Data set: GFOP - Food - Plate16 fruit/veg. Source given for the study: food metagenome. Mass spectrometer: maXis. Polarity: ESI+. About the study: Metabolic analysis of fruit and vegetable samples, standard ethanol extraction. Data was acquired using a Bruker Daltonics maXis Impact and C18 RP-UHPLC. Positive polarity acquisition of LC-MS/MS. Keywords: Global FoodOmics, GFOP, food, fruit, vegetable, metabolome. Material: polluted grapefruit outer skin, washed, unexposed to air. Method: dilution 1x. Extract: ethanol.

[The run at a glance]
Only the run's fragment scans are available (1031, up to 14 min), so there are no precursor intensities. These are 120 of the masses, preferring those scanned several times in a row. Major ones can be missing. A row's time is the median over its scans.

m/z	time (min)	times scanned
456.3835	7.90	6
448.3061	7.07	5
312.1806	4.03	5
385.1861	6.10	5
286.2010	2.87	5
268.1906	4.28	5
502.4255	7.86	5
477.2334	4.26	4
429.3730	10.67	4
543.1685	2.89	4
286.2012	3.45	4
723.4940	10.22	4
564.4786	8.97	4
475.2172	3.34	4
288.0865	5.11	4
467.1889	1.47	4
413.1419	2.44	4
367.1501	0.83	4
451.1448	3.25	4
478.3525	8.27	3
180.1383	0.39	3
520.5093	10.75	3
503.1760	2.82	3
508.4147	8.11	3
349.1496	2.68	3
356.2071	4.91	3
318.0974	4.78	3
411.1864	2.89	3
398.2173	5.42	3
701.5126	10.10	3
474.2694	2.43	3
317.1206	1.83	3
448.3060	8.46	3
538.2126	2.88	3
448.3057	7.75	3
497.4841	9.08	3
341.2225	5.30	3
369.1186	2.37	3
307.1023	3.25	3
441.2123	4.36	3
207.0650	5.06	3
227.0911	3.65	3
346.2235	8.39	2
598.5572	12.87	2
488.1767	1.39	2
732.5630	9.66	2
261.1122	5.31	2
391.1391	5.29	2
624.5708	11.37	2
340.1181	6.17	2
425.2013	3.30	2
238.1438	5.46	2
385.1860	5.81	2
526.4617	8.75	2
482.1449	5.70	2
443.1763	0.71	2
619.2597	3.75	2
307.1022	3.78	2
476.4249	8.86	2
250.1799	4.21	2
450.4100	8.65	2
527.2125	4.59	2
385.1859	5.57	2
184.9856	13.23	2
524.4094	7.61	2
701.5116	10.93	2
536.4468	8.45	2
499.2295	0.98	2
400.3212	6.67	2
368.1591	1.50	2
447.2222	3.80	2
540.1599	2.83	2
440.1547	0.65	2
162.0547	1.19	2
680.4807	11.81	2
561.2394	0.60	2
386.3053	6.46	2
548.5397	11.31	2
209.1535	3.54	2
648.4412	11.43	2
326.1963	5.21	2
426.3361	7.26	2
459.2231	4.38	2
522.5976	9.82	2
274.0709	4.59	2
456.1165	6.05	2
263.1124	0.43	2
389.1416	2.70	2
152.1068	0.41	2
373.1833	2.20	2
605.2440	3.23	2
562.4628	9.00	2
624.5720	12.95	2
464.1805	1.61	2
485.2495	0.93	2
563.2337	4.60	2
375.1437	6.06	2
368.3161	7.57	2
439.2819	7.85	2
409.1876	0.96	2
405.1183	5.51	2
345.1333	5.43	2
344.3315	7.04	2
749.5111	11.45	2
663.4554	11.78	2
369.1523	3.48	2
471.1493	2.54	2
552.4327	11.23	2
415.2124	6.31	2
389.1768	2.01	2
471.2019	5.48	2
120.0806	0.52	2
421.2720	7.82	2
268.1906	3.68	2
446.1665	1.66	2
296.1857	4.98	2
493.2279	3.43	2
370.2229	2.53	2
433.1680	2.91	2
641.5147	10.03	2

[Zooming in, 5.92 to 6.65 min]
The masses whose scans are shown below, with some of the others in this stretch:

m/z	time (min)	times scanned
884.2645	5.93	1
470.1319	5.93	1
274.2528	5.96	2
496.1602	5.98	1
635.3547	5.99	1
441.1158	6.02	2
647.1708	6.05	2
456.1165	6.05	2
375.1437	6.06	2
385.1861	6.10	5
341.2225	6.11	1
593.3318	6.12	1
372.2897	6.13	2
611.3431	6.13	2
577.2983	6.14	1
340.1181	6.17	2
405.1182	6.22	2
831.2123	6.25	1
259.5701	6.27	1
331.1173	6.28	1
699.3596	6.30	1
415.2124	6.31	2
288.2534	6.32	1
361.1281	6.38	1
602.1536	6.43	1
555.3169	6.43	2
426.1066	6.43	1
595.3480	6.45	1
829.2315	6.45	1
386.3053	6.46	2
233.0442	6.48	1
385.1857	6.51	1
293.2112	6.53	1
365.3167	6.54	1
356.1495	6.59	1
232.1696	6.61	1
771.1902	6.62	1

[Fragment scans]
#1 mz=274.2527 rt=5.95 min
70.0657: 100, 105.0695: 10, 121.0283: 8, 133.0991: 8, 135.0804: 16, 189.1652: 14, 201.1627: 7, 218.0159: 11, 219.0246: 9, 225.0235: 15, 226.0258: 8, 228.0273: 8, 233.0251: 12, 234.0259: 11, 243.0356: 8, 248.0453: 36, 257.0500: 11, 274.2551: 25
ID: C19H32N+; most likely C19H31N as [M+H]+. No structure assigned.

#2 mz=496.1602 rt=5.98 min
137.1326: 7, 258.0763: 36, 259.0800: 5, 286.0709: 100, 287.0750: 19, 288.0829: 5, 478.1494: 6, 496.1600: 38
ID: C26H26NO9+; most likely C26H25NO9 as [M+H]+. No structure assigned. (p = 0.77).
Annotated peaks:
- 496.1600 = C26H26NO9+ (precursor)
- 478.1494 = C26H24NO8+ (H2O lost)
- 286.0709 = C15H12NO5+
- 258.0763 = C14H12NO4+
- 137.1326 = C10H17+
Structure candidates for C26H25NO9 [M+H]+, most likely first:
- 0.14 COc1cc(O)c2c(=O)c3ccc4c(c3n(C)c2c1)OC(CO)C(c1cc(OC)c(O)c(OC)c1)O4 (in silico)
- 0.86 something else

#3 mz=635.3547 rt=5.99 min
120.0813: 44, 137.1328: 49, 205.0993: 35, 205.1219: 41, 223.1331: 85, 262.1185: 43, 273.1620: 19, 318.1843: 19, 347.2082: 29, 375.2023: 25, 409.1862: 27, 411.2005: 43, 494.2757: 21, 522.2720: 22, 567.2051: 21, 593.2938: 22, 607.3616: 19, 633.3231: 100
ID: Ion formula probably C34H47N6O6+. (p = 0.58).
Annotated peaks:
- 607.3616 = C33H47N6O5+ (CO lost)
- 494.2757 = C27H36N5O4+
- 409.1862 = C22H25N4O4+
- 375.2023 = C19H27N4O4+
- 347.2082 = C18H27N4O3+
- 318.1843 = C22H24NO+
- 262.1185 = C13H16N3O3+
- 223.1331 = C13H19O3+
- 205.1219 = C13H17O2+
- 137.1328 = C10H17+
- 120.0813 = C8H10N+
Structure candidates for C34H46N6O6 [M+H]+, most likely first:
- 0.22 CC(C)CC1NC(=O)CNC(=O)C(CC(C)C)NC(=O)C(Cc2ccccc2)NC(=O)CNC(=O)C(Cc2ccccc2)NC1=O
- 0.03 CCC(C)C1NC(=O)CNC(=O)C(Cc2ccccc2)NC(=O)CNC(=O)C(C(C)CC)NC(=O)C(Cc2ccccc2)NC1=O (in silico)
- 0.03 CC(C)CC1NC(=O)CNC(=O)C(Cc2ccccc2)NC(=O)C(CC(C)C)NC(=O)CNC(=O)C(Cc2ccccc2)NC1=O
- 0.72 something else

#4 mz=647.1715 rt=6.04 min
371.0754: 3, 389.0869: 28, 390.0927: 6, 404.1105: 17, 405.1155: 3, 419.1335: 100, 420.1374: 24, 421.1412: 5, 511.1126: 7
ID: Ranked ion formulas (unconfirmed): C29H31N2O15+, score 0.67. Assuming C29H31N2O15+: assigned ions: 511.1126 C28H19N2O8+, 419.1335 C21H23O9+, 389.0869 C19H17O9+.

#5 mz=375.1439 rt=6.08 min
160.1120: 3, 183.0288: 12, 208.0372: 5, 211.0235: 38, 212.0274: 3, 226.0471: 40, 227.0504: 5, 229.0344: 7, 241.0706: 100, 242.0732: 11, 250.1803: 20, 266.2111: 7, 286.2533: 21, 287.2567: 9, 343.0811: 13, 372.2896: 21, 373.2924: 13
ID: C20H23O7+; most likely C20H22O7 as [M+H]+. No structure assigned. (p = 0.95).
Annotated peaks:
- 241.0706 = C11H13O6+
- 229.0344 = C9H9O7+
- 226.0471 = C10H10O6+•
- 211.0235 = C9H7O6+
- 183.0288 = C8H7O5+
Structure candidates for C20H22O7 [M+H]+, most likely first:
- 0.31 5,6,7,8,4'-Pentamethoxyflavanone, COc1ccc(C2CC(=O)c3c(OC)c(OC)c(OC)c(OC)c3O2)cc1
- 0.69 something else

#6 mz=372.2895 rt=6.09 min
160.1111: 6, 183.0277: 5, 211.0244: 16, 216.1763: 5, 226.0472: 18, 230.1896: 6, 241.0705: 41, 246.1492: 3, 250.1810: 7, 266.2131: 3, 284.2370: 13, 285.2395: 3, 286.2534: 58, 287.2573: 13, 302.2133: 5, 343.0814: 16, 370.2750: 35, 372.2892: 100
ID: Ion formula probably C24H38NO2+.

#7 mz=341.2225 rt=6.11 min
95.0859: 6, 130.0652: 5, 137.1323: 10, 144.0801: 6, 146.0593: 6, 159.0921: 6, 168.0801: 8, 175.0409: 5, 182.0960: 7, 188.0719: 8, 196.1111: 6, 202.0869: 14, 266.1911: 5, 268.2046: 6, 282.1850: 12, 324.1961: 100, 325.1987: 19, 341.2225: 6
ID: C21H29N2O2+; most likely C21H28N2O2 as [M+H]+. No structure assigned. (p = 0.95).
Annotated peaks:
- 341.2225 = C21H29N2O2+ (precursor)
- 324.1961 = C21H26NO2+ (NH3 lost)
- 282.1850 = C19H24NO+ (C2H5NO lost)
- 202.0869 = C12H12NO2+
- 196.1111 = C14H14N+
- 182.0960 = C13H12N+
- 168.0801 = C12H10N+
- 159.0921 = C10H11N2+
- 146.0593 = C9H8NO+
- 144.0801 = C10H10N+
- 137.1323 = C10H17+
- 130.0652 = C9H8N+
- 95.0859 = C7H11+

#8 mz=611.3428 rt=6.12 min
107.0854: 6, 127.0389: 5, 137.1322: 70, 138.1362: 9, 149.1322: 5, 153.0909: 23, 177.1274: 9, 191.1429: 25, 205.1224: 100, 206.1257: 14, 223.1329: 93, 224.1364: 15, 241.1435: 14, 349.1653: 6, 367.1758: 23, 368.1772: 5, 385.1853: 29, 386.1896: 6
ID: Small ions: 153.0909 C9H13O2+, 149.1322 C11H17+, 137.1322 C10H17+, 127.0389 C6H7O3+, 107.0854 C8H11+.

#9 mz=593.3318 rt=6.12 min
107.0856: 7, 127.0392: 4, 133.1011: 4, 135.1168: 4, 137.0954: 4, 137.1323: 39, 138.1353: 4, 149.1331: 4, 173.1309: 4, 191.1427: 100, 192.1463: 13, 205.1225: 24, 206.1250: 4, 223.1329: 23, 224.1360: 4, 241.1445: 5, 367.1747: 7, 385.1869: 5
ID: Small ions: 137.1323 C10H17+, 107.0856 C8H11+.

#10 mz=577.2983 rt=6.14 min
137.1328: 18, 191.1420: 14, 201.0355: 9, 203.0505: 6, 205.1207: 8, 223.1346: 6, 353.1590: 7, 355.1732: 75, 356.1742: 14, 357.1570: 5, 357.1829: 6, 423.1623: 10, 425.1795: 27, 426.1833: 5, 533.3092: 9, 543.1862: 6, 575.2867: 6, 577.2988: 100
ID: Neutral losses: CO2 to 533.3092. Small ions: 137.1328 C10H17+.

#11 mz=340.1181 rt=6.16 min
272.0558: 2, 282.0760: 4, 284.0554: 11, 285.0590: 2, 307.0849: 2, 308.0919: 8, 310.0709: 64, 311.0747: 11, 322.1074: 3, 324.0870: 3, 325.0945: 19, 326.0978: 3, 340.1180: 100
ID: C19H18NO5+; most likely C19H17NO5 as [M+H]+. No structure assigned. (p = 1.00). Class: Quinolines and derivatives.
Annotated peaks:
- 340.1180 = C19H18NO5+ (precursor)
- 325.0945 = C18H15NO5+•
- 324.0870 = C18H14NO5+ (CH4 lost)
- 322.1074 = C19H16NO4+ (H2O lost)
- 310.0709 = C17H12NO5+ (C2H6 lost)
- 308.0919 = C18H14NO4+ (CH4O lost)
- 284.0554 = C15H10NO5+ (C4H8 lost)
- 282.0760 = C16H12NO4+ (C3H6O lost)
Structure candidates for C19H17NO5 [M+H]+, most likely first:
- 0.20 COc1c(O)ccc2c(=O)c3c(O)cc4c(c3[nH]c12)C=CC(C)(C)O4
- 0.05 Citracridone III, Cn1c2c(O)c(O)ccc2c(=O)c2c(O)cc3c(c21)C=CC(C)(C)O3
- 0.75 something else

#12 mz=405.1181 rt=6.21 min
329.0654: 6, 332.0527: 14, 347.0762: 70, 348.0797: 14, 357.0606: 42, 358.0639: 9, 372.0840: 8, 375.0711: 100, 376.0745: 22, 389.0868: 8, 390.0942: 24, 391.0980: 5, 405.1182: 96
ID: C20H21O9+; most likely C20H20O9 as [M+H]+. No structure assigned. (p = 1.00). Class: Flavonoids.
Annotated peaks:
- 405.1182 = C20H21O9+ (precursor)
- 390.0942 = C19H18O9+•
- 389.0868 = C19H17O9+ (CH4 lost)
- 375.0711 = C18H15O9+ (C2H6 lost)
- 357.0606 = C18H13O8+
- 347.0762 = C17H15O8+ (C3H6O lost)
- 332.0527 = C16H12O8+•
- 329.0654 = C17H13O7+ (C3H8O2 lost)
Structure candidates for C20H20O9 [M+H]+, most likely first:
- 0.16 COc1ccc(-c2oc3c(OC)c(OC)c(O)c(O)c3c(=O)c2OC)cc1OC
- 0.11 5,7-Dihydroxy-3,6,8,3',4'-pentamethoxyflavone, COc1ccc(-c2oc3c(OC)c(O)c(OC)c(O)c3c(=O)c2OC)cc1OC
- 0.04 3,5-dihydroxy-6,7,8,3',4'-pentamethoxyflavone, COc1ccc(-c2oc3c(OC)c(OC)c(OC)c(O)c3c(=O)c2O)cc1OC
- 0.69 something else

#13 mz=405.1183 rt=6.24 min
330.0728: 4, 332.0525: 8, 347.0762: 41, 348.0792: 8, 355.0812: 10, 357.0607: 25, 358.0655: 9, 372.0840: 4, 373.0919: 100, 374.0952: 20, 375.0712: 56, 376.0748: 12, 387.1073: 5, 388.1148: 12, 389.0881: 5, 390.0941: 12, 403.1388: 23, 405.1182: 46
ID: C20H21O9+; most likely C20H20O9 as [M+H]+. No structure assigned. (p = 0.96). Class: Flavonoids.
Annotated peaks:
- 405.1182 = C20H21O9+ (precursor)
- 390.0941 = C19H18O9+•
- 388.1148 = C20H20O8+•
- 387.1073 = C20H19O8+ (H2O lost)
- 375.0712 = C18H15O9+ (C2H6 lost)
- 373.0919 = C19H17O8+ (CH4O lost)
- 357.0607 = C18H13O8+
- 355.0812 = C19H15O7+
- 347.0762 = C17H15O8+ (C3H6O lost)

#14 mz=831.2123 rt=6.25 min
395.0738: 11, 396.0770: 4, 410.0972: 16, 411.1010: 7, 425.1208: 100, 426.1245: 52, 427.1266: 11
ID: Ion formula probably C40H40NaO18+. A better scan would help confirm this. (p = 0.83).
Annotated peaks:
- 426.1245 = C30H18O3+•
- 425.1208 = C21H22NaO8+
- 410.0972 = C20H19NaO8+•
- 395.0738 = C19H16NaO8+

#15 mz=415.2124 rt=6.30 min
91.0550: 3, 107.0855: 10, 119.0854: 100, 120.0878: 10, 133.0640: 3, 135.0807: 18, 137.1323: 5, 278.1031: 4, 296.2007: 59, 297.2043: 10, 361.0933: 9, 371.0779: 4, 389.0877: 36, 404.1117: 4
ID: Ion formula probably C24H31O6+. (p = 0.55).
Annotated peaks:
- 137.1323 = C10H17+
- 135.0807 = C9H11O+
- 119.0854 = C9H11+
- 107.0855 = C8H11+

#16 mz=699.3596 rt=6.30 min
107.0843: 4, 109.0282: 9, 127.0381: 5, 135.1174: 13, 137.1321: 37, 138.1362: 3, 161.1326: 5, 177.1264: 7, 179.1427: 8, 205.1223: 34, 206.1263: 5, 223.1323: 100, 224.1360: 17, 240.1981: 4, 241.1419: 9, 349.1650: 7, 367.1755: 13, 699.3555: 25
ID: Small ions: 161.1326 C12H17+, 137.1321 C10H17+, 109.0282 C6H5O2+.

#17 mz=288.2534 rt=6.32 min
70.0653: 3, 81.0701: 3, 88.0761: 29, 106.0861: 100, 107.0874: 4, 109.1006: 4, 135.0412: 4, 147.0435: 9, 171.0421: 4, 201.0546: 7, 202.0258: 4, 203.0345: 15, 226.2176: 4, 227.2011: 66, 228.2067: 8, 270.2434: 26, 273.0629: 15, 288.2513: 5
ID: [M+H]+ of C16H33NO3: Lauryl diethanolamide, CCCCCCCCCCCC(=O)N(CCO)CCO, or an isomer much like it. (p = 0.94). Class: Fatty Acyls.
Annotated peaks:
- 288.2513 = C16H34NO3+ (precursor)
- 270.2434 = C16H32NO2+ (H2O lost)
- 227.2011 = C14H27O2+ (C2H7NO lost)
- 109.1006 = C8H13+
- 106.0861 = C4H12NO2+
- 88.0761 = C4H10NO+
Structure candidates for C16H33NO3 [M+H]+, most likely first:
- 0.15 Lauryl diethanolamide, CCCCCCCCCCCC(=O)N(CCO)CCO
- 0.85 something else

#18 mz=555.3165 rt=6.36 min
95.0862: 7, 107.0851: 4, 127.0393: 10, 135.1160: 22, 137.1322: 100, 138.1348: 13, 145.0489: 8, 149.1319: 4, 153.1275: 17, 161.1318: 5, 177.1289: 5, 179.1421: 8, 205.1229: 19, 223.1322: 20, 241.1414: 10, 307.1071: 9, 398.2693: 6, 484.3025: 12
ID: Ion formula C29H47O10+; adduct and structure open. (p = 0.91).
Annotated peaks:
- 484.3025 = C26H44O8+•
- 223.1322 = C13H19O3+
- 205.1229 = C13H17O2+
- 179.1421 = C12H19O+
- 161.1318 = C12H17+
- 153.1275 = C10H17O+
- 145.0489 = C6H9O4+
- 137.1322 = C10H17+
- 135.1160 = C10H15+
- 127.0393 = C6H7O3+
- 107.0851 = C8H11+
- 95.0862 = C7H11+

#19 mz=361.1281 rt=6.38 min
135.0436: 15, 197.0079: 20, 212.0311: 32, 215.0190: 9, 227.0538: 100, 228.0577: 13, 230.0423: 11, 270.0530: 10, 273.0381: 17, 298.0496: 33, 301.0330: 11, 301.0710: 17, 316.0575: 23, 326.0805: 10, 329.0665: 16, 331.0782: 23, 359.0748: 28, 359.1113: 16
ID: C19H21O7+; most likely C19H20O7 as [M+H]+. No structure assigned.

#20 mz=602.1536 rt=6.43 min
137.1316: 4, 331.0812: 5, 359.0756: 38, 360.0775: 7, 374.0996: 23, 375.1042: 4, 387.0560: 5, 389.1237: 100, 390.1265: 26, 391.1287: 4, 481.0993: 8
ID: Ion formula probably C25H32NO14S+. (p = 0.51).
Annotated peaks:
- 481.0993 = C18H25O13S+
- 389.1237 = C20H21O8+
- 387.0560 = C15H15O12+
- 374.0996 = C19H18O8+•
- 359.0756 = C18H15O8+
- 331.0812 = C17H15O7+
- 137.1316 = C10H17+

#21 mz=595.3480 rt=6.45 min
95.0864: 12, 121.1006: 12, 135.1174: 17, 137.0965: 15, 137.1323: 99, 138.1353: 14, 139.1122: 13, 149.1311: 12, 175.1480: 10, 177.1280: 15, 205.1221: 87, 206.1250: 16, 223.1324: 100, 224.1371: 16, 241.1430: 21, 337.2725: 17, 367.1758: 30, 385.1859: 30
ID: Small ions: 137.1323 C10H17+, 137.0965 C9H13O+, 121.1006 C9H13+.

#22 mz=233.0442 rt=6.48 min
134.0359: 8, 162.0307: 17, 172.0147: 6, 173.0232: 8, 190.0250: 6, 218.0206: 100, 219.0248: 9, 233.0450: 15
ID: Ion formula C12H9O5+; adduct and structure open. (p = 1.00). Class: Coumarins and derivatives.
Annotated peaks:
- 233.0450 = C12H9O5+ (precursor)
- 218.0206 = C11H6O5+•
- 162.0307 = C9H6O3+•

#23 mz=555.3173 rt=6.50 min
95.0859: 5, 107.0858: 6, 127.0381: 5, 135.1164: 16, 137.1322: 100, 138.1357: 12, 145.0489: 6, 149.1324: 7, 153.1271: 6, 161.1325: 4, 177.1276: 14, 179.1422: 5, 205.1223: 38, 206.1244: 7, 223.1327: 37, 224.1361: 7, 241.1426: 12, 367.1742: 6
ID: Ion formula C29H47O10+; adduct and structure open. (p = 0.91).
Annotated peaks:
- 367.1742 = C19H27O7+
- 241.1426 = C13H21O4+
- 223.1327 = C13H19O3+
- 205.1223 = C13H17O2+
- 179.1422 = C12H19O+
- 177.1276 = C12H17O+
- 161.1325 = C12H17+
- 153.1271 = C10H17O+
- 149.1324 = C11H17+
- 145.0489 = C6H9O4+
- 137.1322 = C10H17+
- 135.1164 = C10H15+
- 127.0381 = C6H7O3+
- 107.0858 = C8H11+
- 95.0859 = C7H11+

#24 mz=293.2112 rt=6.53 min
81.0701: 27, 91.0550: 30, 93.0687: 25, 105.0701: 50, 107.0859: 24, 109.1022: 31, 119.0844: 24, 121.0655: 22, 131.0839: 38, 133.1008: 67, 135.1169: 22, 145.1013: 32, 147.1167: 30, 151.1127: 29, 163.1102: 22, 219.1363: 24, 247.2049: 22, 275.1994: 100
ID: C18H29O3+; most likely C18H28O3 as [M+H]+. No structure assigned. (p = 0.82).
Annotated peaks:
- 275.1994 = C18H27O2+ (H2O lost)
- 247.2049 = C17H27O+ (CH2O2 lost)
- 147.1167 = C11H15+
- 145.1013 = C11H13+
- 135.1169 = C10H15+
- 133.1008 = C10H13+
- 121.0655 = C8H9O+
- 107.0859 = C8H11+
- 105.0701 = C8H9+
- 91.0550 = C7H7+
- 81.0701 = C6H9+
Structure candidates for C18H28O3 [M+H]+, most likely first:
- 0.11 10-OPDA, CCC=CCC1C=CC(=O)C1CCCCCCCC(=O)O
- 0.11 8-[3-oxo-2-[(E)-pent-2-enyl]cyclopenten-1-yl]octanoic acid, CCC=CCC1=C(CCCCCCCC(=O)O)CCC1=O
- 0.78 something else

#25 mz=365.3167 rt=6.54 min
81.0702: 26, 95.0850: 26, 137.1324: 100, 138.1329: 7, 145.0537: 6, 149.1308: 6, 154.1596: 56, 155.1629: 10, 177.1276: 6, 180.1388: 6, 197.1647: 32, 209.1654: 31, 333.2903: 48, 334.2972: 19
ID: Ion formula probably C22H41N2O2+. (p = 0.75).
Annotated peaks:
- 334.2972 = C21H38N2O+•
- 333.2903 = C21H37N2O+ (CH4O lost)
- 209.1654 = C12H21N2O+
- 197.1647 = C11H21N2O+
- 180.1388 = C11H18NO+
- 177.1276 = C12H17O+
- 154.1596 = C10H20N+
- 137.1324 = C10H17+
- 95.0850 = C7H11+
- 81.0702 = C6H9+

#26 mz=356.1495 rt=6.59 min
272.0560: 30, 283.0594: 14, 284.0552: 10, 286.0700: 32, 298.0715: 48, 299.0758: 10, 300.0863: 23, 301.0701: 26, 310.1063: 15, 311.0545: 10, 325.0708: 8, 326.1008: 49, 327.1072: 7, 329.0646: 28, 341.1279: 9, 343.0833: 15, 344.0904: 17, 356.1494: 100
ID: C20H22NO5+; most likely C20H21NO5 as [M+H]+. No structure assigned. (p = 0.93). Class: Quinolines and derivatives.
Annotated peaks:
- 356.1494 = C20H22NO5+ (precursor)
- 326.1008 = C18H16NO5+ (C2H6 lost)
- 310.1063 = C18H16NO4+ (C2H6O lost)
- 300.0863 = C16H14NO5+ (C4H8 lost)
- 298.0715 = C16H12NO5+ (C4H10 lost)
- 286.0700 = C15H12NO5+ (C5H10 lost)
- 284.0552 = C15H10NO5+ (C5H12 lost)
- 283.0594 = C16H11O5+ (C4H11N lost)
- 272.0560 = C14H10NO5+ (C6H12 lost)

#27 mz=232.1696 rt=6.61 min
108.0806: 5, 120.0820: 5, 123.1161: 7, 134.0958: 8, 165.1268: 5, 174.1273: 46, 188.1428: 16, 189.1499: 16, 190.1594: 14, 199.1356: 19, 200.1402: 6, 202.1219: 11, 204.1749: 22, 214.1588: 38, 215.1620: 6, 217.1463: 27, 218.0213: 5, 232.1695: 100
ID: C15H22NO+; most likely C15H21NO as [M+H]+. No structure assigned. (p = 0.79).
Annotated peaks:
- 232.1695 = C15H22NO+ (precursor)
- 217.1463 = C14H19NO+•
- 214.1588 = C15H20N+ (H2O lost)
- 204.1749 = C14H22N+ (CO lost)
- 202.1219 = C13H16NO+ (C2H6 lost)
- 199.1356 = C14H17N+•
- 190.1594 = C13H20N+ (C2H2O lost)
- 188.1428 = C13H18N+ (C2H4O lost)
- 174.1273 = C12H16N+ (C3H6O lost)
- 165.1268 = C11H17O+ (C4H5N lost)
- 134.0958 = C9H12N+ (C6H10O lost)
- 123.1161 = C9H15+
- 108.0806 = C7H10N+

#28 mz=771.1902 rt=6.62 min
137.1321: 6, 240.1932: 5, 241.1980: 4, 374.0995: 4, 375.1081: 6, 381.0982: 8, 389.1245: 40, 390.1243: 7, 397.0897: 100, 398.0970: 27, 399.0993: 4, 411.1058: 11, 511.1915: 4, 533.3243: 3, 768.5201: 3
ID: Ion formula C38H36NaO16+; adduct and structure open. (p = 0.97).
Annotated peaks:
- 398.0970 = C19H19NaO8+•
- 397.0897 = C19H18NaO8+
- 375.1081 = C19H19O8+
- 137.1321 = C10H17+

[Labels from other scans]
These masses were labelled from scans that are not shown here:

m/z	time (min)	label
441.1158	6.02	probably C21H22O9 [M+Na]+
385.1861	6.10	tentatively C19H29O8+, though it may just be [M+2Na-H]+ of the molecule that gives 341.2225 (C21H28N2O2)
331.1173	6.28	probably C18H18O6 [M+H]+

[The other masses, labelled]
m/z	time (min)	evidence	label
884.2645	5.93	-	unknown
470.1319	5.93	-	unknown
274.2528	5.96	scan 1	probably C19H31N [M+H]+
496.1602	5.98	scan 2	probably C26H25NO9 [M+H]+
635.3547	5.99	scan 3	tentatively C34H47N6O6+
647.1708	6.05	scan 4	unknown
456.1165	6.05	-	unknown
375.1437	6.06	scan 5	probably C20H22O7 [M+H]+
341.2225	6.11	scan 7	probably C21H28N2O2 [M+H]+
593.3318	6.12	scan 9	unknown
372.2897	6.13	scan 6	tentatively C24H38NO2+
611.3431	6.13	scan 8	unknown
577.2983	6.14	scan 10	unknown
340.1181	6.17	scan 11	probably C19H17NO5 [M+H]+
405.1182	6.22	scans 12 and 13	probably C20H20O9 [M+H]+
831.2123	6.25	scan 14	tentatively C40H40NaO18+
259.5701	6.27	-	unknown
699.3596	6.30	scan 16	unknown
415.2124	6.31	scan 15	tentatively C24H31O6+
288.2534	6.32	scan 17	Lauryl diethanolamide or an isomer, C16H33NO3 [M+H]+, usually a lab contaminant
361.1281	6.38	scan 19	probably C19H20O7 [M+H]+
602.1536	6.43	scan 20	tentatively C25H32NO14S+
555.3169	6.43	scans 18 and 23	C29H47O10+
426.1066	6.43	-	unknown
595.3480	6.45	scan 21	unknown
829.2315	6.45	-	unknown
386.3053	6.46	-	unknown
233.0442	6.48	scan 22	C12H9O5+
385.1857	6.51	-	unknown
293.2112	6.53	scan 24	probably C18H28O3 [M+H]+
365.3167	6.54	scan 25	tentatively C22H41N2O2+
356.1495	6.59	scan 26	probably C20H21NO5 [M+H]+
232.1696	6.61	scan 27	probably C15H21NO [M+H]+
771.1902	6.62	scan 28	C38H36NaO16+